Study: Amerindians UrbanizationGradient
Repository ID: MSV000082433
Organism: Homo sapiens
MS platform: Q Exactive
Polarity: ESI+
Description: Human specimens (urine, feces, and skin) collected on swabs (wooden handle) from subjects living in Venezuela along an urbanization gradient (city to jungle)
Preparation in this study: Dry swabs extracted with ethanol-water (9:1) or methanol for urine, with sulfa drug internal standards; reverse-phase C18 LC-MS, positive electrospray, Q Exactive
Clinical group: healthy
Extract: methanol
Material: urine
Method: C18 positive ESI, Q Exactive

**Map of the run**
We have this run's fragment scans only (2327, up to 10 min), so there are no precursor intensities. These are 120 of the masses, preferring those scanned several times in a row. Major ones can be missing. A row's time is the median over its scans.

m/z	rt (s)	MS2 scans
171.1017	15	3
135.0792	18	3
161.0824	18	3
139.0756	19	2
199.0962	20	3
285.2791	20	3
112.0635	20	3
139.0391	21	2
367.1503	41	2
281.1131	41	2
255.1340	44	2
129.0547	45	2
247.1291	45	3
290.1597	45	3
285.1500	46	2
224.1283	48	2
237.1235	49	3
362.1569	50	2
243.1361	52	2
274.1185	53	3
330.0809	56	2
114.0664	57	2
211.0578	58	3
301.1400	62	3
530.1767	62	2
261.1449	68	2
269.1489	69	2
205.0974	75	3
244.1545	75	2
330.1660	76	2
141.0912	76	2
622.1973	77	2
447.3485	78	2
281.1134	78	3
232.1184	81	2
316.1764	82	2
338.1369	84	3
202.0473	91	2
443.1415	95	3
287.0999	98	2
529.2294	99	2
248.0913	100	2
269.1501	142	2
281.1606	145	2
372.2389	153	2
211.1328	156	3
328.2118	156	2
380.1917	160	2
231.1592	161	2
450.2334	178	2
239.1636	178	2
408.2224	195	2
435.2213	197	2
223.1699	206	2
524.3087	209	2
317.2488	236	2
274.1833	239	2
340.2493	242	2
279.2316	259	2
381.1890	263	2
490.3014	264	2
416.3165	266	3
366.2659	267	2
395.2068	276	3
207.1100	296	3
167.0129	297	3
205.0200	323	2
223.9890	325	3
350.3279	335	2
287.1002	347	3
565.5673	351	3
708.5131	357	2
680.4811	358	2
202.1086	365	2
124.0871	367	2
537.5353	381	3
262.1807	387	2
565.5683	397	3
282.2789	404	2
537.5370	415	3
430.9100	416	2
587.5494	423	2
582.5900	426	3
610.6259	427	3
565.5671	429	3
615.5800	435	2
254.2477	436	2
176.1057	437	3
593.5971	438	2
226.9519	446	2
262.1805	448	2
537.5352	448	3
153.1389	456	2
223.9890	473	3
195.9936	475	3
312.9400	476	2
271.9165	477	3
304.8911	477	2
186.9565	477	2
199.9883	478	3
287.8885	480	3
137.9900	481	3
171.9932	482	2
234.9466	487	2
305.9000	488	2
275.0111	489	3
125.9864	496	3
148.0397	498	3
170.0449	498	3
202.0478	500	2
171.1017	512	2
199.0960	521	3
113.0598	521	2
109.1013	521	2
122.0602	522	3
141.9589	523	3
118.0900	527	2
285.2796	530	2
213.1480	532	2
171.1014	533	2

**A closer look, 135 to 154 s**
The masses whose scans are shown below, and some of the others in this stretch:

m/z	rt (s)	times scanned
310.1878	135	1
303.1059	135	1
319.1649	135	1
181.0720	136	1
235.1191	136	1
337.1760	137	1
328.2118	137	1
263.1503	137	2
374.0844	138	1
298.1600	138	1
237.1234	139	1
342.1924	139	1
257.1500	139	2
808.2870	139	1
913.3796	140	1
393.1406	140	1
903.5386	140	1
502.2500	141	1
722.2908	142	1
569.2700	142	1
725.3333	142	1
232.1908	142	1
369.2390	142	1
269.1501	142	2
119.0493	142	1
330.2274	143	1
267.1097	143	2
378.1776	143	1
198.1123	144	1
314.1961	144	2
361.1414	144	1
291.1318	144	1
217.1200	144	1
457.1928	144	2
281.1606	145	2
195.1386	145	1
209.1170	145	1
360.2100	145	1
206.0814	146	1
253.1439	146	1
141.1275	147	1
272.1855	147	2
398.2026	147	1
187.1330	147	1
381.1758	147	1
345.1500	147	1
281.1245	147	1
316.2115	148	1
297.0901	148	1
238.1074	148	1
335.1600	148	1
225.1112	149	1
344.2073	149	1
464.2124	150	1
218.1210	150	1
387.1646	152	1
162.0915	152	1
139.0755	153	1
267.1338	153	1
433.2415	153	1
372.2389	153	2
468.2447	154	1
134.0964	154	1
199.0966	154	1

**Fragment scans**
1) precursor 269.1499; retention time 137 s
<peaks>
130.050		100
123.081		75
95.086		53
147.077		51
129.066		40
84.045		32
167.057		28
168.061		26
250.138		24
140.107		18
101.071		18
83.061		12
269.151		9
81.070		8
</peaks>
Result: Fragments: 130.050 C5H8NO3+, 123.081 C8H11O+. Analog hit: a known compound | CCCCC=CC(=O)NC(CCC(N)=O)C(=O)O | [M+H]+ | delta +12.0000 | +C. (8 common, 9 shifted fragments) Likely C13H20N2O4, observed as [M+H]+. The formula is firmer than the structure.

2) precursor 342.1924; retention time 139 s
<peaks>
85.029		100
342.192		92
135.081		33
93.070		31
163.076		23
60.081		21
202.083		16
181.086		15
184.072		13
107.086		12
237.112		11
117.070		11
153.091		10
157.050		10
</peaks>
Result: Assigned ions: 135.081 C9H11O+, 85.029 C4H5O2+. acylcarnitine; CAR 10:3;O2; C17H27NO6; [M+H]+.

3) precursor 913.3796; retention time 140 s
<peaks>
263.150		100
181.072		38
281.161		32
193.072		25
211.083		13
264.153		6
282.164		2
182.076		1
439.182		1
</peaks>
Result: Ion C38H57N8O18+, likely [2M+H]+ of C19H28N4O9; structure open. Another ion of the same compound would help confirm this. Confidence 0.83.

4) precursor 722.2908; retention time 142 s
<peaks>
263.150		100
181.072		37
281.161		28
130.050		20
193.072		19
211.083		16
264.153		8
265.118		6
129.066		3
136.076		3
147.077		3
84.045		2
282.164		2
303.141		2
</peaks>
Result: Fragments: 265.118 C13H17N2O4+, 211.083 C8H11N4O3+, 193.072 C8H9N4O2+, 181.072 C7H9N4O2+, 130.050 C5H8NO3+. C29H48N5O14S+ fits the precursor's mass; [M+H]+ of C29H47N5O14S. Structure not assigned.

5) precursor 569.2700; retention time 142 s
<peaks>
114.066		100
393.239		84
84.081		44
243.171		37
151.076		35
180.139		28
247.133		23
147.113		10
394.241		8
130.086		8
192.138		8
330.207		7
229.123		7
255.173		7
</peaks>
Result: Assigned product ions: 393.239 C21H33N2O5+, 247.133 C15H19O3+, 243.171 C12H23N2O3+, 180.139 C11H18NO+, 151.076 C9H11O2+, 84.081 C5H10N+. Tentative composition C27H41N2O11+. Confidence 0.51.

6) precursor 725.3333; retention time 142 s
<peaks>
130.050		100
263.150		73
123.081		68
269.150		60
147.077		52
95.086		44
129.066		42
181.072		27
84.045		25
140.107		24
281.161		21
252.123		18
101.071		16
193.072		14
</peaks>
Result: Small ions: 147.077 C5H11N2O3+, 130.050 C5H8NO3+, 129.066 C5H9N2O2+, 95.086 C7H11+, 84.045 C4H6NO+. Possible markers: 84.045 (glutamate or glutamine fragment).

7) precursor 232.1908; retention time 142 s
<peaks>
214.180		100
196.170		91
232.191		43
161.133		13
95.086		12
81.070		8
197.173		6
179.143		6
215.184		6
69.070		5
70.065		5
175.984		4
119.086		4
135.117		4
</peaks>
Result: Fragments: 214.180 C12H24NO2+, 196.170 C12H22NO+, 179.143 C12H19O+, 161.133 C12H17+, 95.086 C7H11+, 81.070 C6H9+. Ion C12H26NO3+, likely [M+H]+ of C12H25NO3; structure open. Confidence 0.82.

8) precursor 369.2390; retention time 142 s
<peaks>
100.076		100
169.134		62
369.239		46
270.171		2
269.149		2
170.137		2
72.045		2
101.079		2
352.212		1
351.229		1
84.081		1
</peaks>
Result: Assigned product ions: 169.134 C9H17N2O+, 100.076 C5H10NO+. Tentative composition C19H33N2O5+. Confidence 0.90.

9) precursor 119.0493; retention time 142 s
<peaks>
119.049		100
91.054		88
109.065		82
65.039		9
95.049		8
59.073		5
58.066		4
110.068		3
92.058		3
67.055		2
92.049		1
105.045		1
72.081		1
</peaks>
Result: Assigned product ions: 91.054 C7H7+, 65.039 C5H5+. The ion is C8H7O+. Confidence 1.00.

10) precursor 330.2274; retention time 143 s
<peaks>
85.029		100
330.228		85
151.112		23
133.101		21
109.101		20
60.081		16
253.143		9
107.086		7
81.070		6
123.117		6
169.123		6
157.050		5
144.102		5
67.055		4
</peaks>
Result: Assigned ions: 253.143 C14H21O4+, 151.112 C10H15O+, 133.101 C10H13+, 109.101 C8H13+, 85.029 C4H5O2+, 60.081 C3H10N+. Lipid: CAR 10:1;O (C17H31NO5, [M+H]+).

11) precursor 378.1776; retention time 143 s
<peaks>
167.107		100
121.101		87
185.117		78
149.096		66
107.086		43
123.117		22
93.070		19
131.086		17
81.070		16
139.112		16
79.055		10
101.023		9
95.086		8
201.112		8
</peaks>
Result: Fragment formulas: 185.117 C10H17O3+, 167.107 C10H15O2+, 149.096 C10H13O+, 121.101 C9H13+. Ion C16H28NO9+, likely [M+NH4]+ of C16H24O9; structure open. Confidence 0.99.

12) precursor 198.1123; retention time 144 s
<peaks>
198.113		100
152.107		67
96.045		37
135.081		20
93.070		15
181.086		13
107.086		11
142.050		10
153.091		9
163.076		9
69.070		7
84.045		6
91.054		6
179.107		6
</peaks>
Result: Ion C10H16NO3+, likely [M+H]+ of C10H15NO3; structure open. Confidence 0.78.

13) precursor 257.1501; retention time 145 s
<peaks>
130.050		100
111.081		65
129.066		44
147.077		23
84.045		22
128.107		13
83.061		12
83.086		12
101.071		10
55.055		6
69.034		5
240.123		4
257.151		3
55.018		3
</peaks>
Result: Ion C12H21N2O4+, likely [M+H]+ of C12H20N2O4; structure open. Confidence 0.74. Likely class: Carboxylic acids and derivatives.
Candidates for C12H20N2O4 [M+H]+, with the chance of each:
N(2)-[(2E)-3-methylhex-2-enoyl]-glutamine, CCCC(C)=CC(=O)NC(CCC(N)=O)C(=O)O: 17%
5-amino-2-(hept-2-enoylamino)-5-oxopentanoic acid, CCCCC=CC(=O)NC(CCC(N)=O)C(=O)O (in silico): 6%
not listed: 77%

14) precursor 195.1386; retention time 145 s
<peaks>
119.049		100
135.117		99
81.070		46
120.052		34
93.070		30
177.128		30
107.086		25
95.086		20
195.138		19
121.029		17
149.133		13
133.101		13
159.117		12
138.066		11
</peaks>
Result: Assigned ions: 177.128 C12H17O+, 135.117 C10H15+, 107.086 C8H11+, 95.086 C7H11+, 93.070 C7H9+, 81.070 C6H9+. The ion is C12H19O2+. Confidence 1.00.

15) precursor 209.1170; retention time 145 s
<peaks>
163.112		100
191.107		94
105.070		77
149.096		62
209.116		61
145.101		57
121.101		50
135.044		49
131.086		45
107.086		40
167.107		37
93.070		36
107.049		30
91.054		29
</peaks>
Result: Assigned ions: 191.107 C12H15O2+, 163.112 C11H15O+, 149.096 C10H13O+, 105.070 C8H9+. The ion is C12H17O3+. May be an in-source fragment. Confidence 1.00.

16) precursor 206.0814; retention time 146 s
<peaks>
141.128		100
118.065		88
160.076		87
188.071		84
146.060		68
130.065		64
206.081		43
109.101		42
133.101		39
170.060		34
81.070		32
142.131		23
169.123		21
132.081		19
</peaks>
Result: Fragment formulas: 160.076 C10H10NO+, 118.065 C8H8N+. Likely Indolelactic acid, O=C(O)C(O)Cc1c[nH]c2ccccc12 (C11H11NO3, [M+H]+). Confidence 0.77.
Candidates for C11H11NO3 [M+H]+, with the chance of each:
Indolelactic acid, O=C(O)C(O)Cc1c[nH]c2ccccc12: 77%
not listed: 23%

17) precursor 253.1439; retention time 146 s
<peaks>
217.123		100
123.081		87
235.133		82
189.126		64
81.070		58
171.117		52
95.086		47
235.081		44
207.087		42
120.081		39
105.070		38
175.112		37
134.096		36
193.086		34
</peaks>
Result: Formula only (level 4): ion C14H21O4+; adduct uncertain.

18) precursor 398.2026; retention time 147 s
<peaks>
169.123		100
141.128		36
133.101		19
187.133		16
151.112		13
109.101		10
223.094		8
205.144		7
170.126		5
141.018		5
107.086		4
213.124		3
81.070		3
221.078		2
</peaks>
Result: Assigned ions: 187.133 C10H19O3+, 169.123 C10H17O2+, 151.112 C10H15O+, 141.128 C9H17O+, 133.101 C10H13+, 109.101 C8H13+. Ion C16H32NO10+, likely [M+NH4]+ of C16H28O10; structure open. Confidence 0.98.

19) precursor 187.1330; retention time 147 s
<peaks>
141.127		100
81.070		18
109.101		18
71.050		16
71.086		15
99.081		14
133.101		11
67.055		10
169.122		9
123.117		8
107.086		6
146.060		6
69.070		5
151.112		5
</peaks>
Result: Assigned product ions: 141.127 C9H17O+, 81.070 C6H9+. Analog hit: 3-hydroxy-8-undecenoic acid | CCC=CCCCCC(O)CC(=O)O | [M+H]+ | delta -14.0157 | -CH2. 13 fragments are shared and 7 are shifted. So [M+H]+ of C10H18O3. The formula is firmer than the structure.

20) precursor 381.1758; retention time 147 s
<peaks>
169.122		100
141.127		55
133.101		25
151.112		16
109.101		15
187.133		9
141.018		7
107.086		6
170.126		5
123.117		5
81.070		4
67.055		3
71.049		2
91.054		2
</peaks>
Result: Appears at about the same time as scan 18, and the two masses fit one molecule, C16H28O10, as [M+NH4]+ there and [M+H]+ here. The ion is then C16H29O10+.

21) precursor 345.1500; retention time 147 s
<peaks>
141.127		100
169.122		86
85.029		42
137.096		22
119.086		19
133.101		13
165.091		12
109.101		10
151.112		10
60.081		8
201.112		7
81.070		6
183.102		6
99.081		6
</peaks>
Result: Tentative formulas, best first: C23H21O3+, score 0.24. Small ions: 133.101 C10H13+, 119.086 C9H11+, 109.101 C8H13+, 85.029 C4H5O2+, 60.081 C3H10N+. Possible markers: 85.029 (the acylcarnitine marker).

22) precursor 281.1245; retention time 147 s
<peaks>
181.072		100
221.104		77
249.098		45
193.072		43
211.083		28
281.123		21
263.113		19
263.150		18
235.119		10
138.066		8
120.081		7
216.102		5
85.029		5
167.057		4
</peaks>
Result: Fragments: 263.113 C12H15N4O3+, 249.098 C11H13N4O3+, 221.104 C10H13N4O2+, 211.083 C8H11N4O3+, 193.072 C8H9N4O2+, 181.072 C7H9N4O2+. Ion C12H17N4O4+, likely [M+H]+ of C12H16N4O4; structure open. Confidence 0.95. Likely class: Imidazopyrimidines.
Candidates for C12H16N4O4 [M+H]+, with the chance of each:
methyl 4-(3,7-dimethyl-2,6-dioxopurin-1-yl)butanoate, COC(=O)CCCn1c(=O)c2c(ncn2C)n(C)c1=O (in silico): 22%
not listed: 78%

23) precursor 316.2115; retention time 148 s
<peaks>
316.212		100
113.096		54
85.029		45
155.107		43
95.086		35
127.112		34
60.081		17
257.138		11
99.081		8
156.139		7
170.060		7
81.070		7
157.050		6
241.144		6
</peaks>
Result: Fragments: 113.096 C7H13O+, 85.029 C4H5O2+. acylcarnitine; CAR 9:1;O; C16H29NO5; [M+H]+. Only the carbons, unsaturation and extra oxygens of the chain are known.

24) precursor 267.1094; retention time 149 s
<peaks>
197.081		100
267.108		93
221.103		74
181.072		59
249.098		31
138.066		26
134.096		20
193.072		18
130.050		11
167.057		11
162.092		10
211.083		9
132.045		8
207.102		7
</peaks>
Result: Peaks explained: 221.103 C10H13N4O2+, 181.072 C7H9N4O2+. Likely 1-(3-carboxypropyl)-3,7-dimethylxanthine, Cn1cnc2c1c(=O)n(CCCC(=O)O)c(=O)n2C (C11H14N4O4, [M+H]+). Confidence 0.79. Likely class: Imidazopyrimidines.
Candidates for C11H14N4O4 [M+H]+, with the chance of each:
1-(3-carboxypropyl)-3,7-dimethylxanthine, Cn1cnc2c1c(=O)n(CCCC(=O)O)c(=O)n2C: 79%
4-(3,8-dimethyl-2,6-dioxo-7H-purin-1-yl)butanoic acid, Cc1nc2c([nH]1)c(=O)n(CCCC(=O)O)c(=O)n2C: 3%
not listed: 18%

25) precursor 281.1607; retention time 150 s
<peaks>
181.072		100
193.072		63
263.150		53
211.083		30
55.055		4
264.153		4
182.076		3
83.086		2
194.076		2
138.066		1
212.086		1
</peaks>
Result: Assigned product ions: 193.072 C8H9N4O2+, 181.072 C7H9N4O2+. Likely Lisofylline, CC(O)CCCCn1c(=O)c2c(ncn2C)n(C)c1=O (C13H20N4O3, [M+H]+). Confidence 0.73. Likely class: Imidazopyrimidines.
Candidates for C13H20N4O3 [M+H]+, with the chance of each:
Lisofylline, CC(O)CCCCn1c(=O)c2c(ncn2C)n(C)c1=O: 73%
Cc1cnc2n(C)c(=O)n(CCCCC(C)O)c(=O)n12: 4%
1-(5-hydroxyhexyl)-3,8-dimethyl-7H-purine-2,6-dione, Cc1nc2c([nH]1)c(=O)n(CCCCC(C)O)c(=O)n2C: 4%
not listed: 19%

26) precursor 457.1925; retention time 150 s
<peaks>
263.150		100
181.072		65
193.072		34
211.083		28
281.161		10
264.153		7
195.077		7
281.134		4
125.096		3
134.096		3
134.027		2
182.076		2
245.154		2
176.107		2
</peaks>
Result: Elutes with scan 3, and the two masses fit one molecule, C19H28N4O9, as [2M+H]+ there and [M+H]+ here. The ion is then C19H29N4O9+.
Candidates for C19H28N4O9 [M+H]+, with the chance of each:
CC(CCCCn1c(=O)c2c(ncn2C)n(C)c1=O)OC1OC(C(=O)O)C(O)C(O)C1O (in silico): 18%
Cn1cnc2c1c(=O)n(CCCC(C)(C)OC1OC(C(=O)O)C(O)C(O)C1O)c(=O)n2C (in silico): 3%
not listed: 79%

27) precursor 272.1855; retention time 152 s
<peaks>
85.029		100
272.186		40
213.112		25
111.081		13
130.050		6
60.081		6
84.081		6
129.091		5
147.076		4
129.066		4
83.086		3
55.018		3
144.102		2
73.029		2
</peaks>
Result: Assigned product ions: 213.112 C11H17O4+, 111.081 C7H11O+, 85.029 C4H5O2+. Lipid: CAR 7:1 (C14H25NO4, [M+H]+). The chain is known only by its carbons and double bonds.

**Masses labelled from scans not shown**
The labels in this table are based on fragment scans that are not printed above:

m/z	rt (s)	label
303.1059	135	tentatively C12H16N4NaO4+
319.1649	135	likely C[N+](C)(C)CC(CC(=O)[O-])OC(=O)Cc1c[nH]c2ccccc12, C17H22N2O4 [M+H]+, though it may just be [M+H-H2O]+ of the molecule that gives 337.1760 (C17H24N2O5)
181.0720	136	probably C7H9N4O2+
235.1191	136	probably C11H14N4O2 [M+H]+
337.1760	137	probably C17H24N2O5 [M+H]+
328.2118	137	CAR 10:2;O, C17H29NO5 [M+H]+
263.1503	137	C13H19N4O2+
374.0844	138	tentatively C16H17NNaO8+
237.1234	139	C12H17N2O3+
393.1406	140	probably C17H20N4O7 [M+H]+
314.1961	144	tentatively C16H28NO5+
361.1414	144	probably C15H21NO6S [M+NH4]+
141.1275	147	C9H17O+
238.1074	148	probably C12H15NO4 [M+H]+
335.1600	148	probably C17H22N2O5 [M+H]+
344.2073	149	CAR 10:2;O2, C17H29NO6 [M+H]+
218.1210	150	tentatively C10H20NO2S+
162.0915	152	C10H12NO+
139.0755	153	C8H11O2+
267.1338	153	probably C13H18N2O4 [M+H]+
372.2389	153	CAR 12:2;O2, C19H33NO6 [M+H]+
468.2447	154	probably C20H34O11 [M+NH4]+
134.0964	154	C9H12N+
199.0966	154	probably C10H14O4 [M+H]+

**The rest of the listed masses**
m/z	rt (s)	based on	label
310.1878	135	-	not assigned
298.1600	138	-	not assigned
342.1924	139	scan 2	CAR 10:3;O2, C17H27NO6 [M+H]+
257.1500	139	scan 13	probably C12H20N2O4 [M+H]+
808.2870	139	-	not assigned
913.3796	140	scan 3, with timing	probably [2M+H]+ of the molecule that gives 457.1928 (C19H28N4O9)
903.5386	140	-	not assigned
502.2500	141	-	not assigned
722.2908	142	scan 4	probably C29H47N5O14S [M+H]+
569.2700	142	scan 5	tentatively C27H41N2O11+
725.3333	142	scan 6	not assigned
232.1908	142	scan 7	probably C12H25NO3 [M+H]+
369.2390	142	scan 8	tentatively C19H33N2O5+
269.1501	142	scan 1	probably C13H20N2O4 [M+H]+
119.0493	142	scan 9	C8H7O+
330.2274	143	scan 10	CAR 10:1;O, C17H31NO5 [M+H]+
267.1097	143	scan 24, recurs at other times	likely 1-(3-carboxypropyl)-3,7-dimethylxanthine, C11H14N4O4 [M+H]+ (perhaps background, or a peak's tail)
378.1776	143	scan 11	probably C16H24O9 [M+NH4]+
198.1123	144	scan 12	probably C10H15NO3 [M+H]+
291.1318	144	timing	probably [M+Na]+ of the molecule that gives 269.1501 (C13H20N2O4)
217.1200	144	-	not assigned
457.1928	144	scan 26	probably C19H28N4O9 [M+H]+
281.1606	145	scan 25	likely Lisofylline, C13H20N4O3 [M+H]+
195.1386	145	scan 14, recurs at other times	C12H19O2+ (perhaps background, or a peak's tail)
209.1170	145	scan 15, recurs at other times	C12H17O3+ (perhaps background, or a peak's tail)
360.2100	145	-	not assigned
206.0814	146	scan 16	likely Indolelactic acid, C11H11NO3 [M+H]+
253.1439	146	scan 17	C14H21O4+
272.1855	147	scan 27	CAR 7:1, C14H25NO4 [M+H]+
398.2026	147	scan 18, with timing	probably [M+NH4]+ of the molecule that gives 381.1758 (C16H28O10)
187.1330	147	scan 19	probably C10H18O3 [M+H]+
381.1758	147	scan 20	probably C16H28O10 [M+H]+
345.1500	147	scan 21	not assigned
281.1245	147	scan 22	probably C12H16N4O4 [M+H]+
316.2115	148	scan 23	CAR 9:1;O, C16H29NO5 [M+H]+
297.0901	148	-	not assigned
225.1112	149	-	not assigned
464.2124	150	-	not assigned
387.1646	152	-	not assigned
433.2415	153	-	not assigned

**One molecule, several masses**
- At 142 s, 2 masses probably come from one molecule, C13H20N2O4: 269.1501 [M+H]+ and 291.1318 [M+Na]+.
- At 144 s, 2 masses probably come from one molecule, C19H28N4O9: 457.1928 [M+H]+ and 913.3796 [2M+H]+.
- At 147 s, 2 masses probably come from one molecule, C16H28O10: 381.1758 [M+H]+ and 398.2026 [M+NH4]+.